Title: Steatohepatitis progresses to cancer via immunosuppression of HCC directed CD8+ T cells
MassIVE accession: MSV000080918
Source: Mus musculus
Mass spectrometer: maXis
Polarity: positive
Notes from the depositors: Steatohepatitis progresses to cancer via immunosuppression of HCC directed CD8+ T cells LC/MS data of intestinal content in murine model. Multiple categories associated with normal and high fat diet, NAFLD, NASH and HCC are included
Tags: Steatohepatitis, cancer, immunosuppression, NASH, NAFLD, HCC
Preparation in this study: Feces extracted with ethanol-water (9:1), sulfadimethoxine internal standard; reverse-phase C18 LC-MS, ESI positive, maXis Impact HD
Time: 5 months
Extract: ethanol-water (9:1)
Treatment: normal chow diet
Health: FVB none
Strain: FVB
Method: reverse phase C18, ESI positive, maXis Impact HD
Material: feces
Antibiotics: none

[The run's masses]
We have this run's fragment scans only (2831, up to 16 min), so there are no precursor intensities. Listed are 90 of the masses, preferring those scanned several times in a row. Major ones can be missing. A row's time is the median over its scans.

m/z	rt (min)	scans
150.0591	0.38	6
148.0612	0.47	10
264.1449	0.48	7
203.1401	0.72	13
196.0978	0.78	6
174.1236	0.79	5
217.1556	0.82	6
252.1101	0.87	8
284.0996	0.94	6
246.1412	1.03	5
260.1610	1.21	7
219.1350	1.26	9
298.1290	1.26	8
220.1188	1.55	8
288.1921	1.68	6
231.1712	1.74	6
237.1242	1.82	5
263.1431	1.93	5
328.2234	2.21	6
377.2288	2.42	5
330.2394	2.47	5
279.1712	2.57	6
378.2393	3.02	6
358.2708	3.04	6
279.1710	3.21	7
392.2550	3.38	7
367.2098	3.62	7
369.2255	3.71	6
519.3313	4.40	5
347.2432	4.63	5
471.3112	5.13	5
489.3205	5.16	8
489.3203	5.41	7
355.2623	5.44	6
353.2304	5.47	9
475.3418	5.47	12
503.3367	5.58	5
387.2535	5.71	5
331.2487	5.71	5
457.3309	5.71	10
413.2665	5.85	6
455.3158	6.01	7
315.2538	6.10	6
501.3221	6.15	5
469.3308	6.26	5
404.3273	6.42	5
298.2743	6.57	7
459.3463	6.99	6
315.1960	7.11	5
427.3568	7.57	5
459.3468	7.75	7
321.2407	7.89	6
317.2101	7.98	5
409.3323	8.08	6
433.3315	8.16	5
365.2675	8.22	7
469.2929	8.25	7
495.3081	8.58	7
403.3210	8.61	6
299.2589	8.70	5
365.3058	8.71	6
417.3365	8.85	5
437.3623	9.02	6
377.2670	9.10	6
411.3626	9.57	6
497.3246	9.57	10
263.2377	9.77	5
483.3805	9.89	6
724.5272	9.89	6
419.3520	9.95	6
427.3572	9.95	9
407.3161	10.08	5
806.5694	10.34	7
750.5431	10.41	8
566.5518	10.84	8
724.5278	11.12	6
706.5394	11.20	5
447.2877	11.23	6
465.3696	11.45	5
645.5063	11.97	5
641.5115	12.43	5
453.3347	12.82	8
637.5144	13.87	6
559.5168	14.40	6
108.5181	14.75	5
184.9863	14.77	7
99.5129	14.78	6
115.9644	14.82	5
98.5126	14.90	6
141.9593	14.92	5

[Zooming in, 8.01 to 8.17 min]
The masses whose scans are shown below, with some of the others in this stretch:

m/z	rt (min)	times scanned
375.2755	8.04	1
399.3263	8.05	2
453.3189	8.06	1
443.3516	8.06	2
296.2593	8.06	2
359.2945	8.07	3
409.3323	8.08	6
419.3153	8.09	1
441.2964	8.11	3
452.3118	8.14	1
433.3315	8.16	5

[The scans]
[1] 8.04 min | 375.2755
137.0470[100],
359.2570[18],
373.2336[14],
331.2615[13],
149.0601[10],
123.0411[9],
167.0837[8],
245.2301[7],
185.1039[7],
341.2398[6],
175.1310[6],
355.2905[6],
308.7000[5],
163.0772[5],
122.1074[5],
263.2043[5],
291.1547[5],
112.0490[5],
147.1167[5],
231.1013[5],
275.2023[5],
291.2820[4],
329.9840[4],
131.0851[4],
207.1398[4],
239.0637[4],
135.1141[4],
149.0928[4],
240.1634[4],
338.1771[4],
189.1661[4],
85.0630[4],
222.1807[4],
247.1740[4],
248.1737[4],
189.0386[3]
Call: Candidate ion formulas, none certain: C21H35N4O2+ 0.11. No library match.

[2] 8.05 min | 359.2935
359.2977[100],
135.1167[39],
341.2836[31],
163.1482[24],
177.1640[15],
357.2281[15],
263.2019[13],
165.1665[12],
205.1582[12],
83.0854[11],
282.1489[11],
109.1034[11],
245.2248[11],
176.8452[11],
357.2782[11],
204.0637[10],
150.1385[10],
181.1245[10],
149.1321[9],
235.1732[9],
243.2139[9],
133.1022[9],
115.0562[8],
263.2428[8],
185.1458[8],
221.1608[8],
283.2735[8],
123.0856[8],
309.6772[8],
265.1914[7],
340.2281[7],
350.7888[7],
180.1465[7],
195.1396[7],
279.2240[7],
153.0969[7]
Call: Composition C24H39O2+; not identified further. This scan alone may not settle the call.

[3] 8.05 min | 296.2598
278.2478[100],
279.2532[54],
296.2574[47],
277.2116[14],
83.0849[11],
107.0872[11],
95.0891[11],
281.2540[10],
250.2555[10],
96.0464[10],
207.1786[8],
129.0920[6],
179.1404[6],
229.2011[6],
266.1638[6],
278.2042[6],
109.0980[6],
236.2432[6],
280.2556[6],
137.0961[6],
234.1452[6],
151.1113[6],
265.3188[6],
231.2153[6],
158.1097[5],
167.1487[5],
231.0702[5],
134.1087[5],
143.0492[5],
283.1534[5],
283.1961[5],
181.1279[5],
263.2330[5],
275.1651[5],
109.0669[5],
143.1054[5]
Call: Composition C18H34NO2+; not identified further.

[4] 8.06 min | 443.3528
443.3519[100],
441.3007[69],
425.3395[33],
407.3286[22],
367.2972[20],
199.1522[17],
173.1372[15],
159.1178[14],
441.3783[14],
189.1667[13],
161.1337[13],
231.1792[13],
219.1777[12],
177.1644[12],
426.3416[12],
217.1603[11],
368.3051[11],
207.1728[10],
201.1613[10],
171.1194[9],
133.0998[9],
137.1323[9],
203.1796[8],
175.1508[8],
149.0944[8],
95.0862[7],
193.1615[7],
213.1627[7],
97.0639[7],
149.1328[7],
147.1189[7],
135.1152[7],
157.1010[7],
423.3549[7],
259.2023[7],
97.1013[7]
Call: Composition C29H47O3+; not identified further.

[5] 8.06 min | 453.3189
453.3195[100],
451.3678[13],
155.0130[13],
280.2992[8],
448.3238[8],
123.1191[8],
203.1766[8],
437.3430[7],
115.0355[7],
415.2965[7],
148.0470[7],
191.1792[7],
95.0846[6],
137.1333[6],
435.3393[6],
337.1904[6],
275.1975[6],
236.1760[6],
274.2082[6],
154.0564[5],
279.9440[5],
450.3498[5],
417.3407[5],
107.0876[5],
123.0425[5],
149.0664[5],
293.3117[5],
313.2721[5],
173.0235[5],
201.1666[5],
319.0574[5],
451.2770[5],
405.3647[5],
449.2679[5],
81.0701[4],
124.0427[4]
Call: Ion formula probably C24H46NaO6+.

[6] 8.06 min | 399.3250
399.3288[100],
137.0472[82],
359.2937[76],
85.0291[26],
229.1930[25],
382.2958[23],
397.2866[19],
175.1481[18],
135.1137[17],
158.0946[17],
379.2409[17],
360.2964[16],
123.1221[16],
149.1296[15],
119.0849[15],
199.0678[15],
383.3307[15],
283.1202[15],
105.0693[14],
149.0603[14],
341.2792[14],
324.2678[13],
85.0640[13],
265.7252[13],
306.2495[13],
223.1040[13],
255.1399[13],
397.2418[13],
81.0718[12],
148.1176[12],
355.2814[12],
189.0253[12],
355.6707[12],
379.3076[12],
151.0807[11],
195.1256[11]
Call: Ion formula probably C27H43O2+. This scan alone may not settle the call. Some main peaks are unassigned, so the spectrum may be mixed.

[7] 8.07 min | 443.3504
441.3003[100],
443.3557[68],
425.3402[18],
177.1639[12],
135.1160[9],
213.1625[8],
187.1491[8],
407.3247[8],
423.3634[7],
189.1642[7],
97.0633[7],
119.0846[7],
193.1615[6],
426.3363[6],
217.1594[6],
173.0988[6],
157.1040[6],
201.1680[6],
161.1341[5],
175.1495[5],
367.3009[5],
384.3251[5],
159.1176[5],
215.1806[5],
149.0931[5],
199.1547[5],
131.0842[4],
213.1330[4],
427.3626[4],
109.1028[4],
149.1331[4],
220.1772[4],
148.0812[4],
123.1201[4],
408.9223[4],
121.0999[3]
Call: Ion formula probably C29H47O3+. This scan alone may not settle the call.

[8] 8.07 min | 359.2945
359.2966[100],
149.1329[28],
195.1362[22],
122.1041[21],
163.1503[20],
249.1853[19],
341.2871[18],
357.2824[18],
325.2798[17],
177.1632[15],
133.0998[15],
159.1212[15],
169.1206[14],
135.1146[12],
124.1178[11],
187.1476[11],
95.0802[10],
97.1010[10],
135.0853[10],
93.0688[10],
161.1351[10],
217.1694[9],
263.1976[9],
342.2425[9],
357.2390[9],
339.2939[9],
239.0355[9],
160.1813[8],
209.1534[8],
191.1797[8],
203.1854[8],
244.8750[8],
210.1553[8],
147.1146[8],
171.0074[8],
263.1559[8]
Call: Composition C24H39O2+; not identified further.

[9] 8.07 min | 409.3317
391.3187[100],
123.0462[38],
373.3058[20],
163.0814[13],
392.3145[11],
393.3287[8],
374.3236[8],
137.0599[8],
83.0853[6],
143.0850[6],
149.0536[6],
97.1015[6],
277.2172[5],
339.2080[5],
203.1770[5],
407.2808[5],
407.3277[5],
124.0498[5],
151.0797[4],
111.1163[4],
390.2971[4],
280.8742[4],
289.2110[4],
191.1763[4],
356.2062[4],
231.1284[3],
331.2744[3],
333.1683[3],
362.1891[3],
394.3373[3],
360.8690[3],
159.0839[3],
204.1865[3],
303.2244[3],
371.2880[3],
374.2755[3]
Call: C25H45O4+; most likely C25H44O4 as [M+H]+. No structure assigned.

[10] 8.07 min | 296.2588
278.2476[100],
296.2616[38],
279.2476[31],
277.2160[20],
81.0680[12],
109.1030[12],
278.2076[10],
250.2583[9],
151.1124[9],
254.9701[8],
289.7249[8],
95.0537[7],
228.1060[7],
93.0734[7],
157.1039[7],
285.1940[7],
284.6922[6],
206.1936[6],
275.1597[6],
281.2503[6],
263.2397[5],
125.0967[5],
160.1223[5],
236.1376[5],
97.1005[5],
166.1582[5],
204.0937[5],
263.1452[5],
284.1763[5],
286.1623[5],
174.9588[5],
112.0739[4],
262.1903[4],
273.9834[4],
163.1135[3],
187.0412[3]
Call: Ion formula probably C18H34NO2+. (p = 0.88).
Assigned peaks:
- 125.0967: C8H13O+
- 151.1124: C10H15O+
- 278.2476: C18H32NO+
- 296.2616: C18H34NO2+ (precursor)

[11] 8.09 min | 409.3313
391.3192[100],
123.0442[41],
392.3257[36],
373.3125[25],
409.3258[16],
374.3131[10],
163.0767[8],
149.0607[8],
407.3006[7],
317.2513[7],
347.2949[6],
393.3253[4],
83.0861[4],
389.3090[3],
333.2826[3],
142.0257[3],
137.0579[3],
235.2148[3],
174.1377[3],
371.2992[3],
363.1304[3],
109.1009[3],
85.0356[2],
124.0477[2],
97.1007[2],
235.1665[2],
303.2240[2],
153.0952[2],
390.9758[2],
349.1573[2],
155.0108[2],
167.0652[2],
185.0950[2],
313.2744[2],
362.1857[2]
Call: C25H45O4+; most likely C25H44O4 as [M+H]+. No structure assigned.

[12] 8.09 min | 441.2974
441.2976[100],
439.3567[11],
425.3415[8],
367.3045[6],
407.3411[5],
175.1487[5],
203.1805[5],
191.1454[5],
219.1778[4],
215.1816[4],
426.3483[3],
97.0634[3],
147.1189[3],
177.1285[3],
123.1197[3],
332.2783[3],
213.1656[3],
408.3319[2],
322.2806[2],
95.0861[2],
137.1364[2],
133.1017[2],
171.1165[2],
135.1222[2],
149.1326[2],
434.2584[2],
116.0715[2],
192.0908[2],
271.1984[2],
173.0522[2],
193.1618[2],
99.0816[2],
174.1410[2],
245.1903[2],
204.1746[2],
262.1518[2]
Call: Ion formula probably C26H42NaO4+.

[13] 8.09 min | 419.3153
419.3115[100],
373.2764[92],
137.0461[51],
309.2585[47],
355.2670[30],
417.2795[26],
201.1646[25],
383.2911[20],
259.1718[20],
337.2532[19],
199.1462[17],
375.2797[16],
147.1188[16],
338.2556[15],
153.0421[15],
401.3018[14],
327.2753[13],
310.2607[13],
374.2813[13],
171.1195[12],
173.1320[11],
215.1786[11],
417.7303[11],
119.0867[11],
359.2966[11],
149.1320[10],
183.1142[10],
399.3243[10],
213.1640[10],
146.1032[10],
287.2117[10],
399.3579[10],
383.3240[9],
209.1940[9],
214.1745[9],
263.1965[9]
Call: Neutral losses: C2H6O to 373.2764, C2H4O2 to 359.2966. Small ions: 119.0867 C9H11+. Formula: undetermined. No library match.

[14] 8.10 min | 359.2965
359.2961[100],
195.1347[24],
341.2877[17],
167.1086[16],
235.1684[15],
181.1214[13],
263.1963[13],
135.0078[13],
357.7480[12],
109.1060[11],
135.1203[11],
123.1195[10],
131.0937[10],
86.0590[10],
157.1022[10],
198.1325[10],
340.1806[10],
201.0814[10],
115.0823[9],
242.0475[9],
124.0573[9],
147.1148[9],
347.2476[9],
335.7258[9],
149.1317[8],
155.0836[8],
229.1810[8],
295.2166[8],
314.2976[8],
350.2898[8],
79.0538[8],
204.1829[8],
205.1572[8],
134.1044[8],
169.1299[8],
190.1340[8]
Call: Ion formula probably C24H39O2+. This scan alone may not settle the call.

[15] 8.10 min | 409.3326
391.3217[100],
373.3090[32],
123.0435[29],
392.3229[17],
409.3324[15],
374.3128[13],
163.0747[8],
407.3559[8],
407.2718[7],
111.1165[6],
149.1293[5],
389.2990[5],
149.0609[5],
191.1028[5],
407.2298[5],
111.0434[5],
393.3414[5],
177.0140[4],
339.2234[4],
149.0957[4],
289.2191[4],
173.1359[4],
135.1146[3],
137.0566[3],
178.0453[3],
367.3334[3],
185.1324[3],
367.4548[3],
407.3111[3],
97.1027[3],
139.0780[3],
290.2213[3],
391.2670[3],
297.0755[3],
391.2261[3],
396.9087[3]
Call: Ion formula probably C25H45O4+. This scan alone may not settle the call. (p = 0.84).
Assigned peaks:
- 111.1165: C8H15+
- 149.0609: C9H9O2+
- 391.3217: C25H43O3+
- 409.3324: C25H45O4+ (precursor)

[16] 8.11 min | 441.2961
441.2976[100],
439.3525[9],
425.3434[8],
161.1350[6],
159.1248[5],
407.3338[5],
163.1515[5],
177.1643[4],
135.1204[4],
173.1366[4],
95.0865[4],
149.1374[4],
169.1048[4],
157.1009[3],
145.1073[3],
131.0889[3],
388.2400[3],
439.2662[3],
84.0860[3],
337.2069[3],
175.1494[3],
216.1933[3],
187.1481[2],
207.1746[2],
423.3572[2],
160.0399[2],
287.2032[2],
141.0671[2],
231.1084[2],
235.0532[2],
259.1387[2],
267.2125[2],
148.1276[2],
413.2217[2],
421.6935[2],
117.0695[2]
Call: Ion formula probably C26H42NaO4+. This ion alone may not settle the call.

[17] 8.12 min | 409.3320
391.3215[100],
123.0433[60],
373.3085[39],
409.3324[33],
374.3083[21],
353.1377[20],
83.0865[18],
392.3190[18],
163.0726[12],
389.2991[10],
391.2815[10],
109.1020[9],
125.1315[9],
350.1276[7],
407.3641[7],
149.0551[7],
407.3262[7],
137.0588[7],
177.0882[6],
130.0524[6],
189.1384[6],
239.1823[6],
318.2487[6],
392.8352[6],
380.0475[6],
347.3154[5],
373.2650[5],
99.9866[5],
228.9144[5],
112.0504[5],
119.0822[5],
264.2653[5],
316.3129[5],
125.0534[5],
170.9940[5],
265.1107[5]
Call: Ion formula probably C25H45O4+.

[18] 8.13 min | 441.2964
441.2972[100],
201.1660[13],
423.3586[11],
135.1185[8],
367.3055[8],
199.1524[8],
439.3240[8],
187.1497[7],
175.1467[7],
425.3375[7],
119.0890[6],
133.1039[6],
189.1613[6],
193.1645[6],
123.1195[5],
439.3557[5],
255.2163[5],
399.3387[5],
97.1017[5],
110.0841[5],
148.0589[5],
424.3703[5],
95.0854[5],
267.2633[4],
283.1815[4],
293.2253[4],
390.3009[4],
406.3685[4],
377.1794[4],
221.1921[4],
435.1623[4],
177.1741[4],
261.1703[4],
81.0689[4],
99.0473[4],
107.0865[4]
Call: Ion formula probably C26H42NaO4+. This ion alone may not settle the call.

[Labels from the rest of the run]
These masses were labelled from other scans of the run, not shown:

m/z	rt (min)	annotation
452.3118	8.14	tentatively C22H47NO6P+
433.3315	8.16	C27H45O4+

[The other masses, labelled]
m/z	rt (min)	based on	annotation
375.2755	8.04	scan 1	unlabelled
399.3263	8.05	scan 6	tentatively C27H43O2+ (the spectrum may be mixed)
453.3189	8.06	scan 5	tentatively C24H46NaO6+
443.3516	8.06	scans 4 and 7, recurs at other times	probably C29H47O3+ (perhaps background, or a peak's tail)
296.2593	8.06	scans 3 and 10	probably C18H34NO2+
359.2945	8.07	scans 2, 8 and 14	probably C24H39O2+
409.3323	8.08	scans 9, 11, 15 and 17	probably C25H44O4 [M+H]+
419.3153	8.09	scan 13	unlabelled
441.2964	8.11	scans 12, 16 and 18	tentatively C26H42NaO4+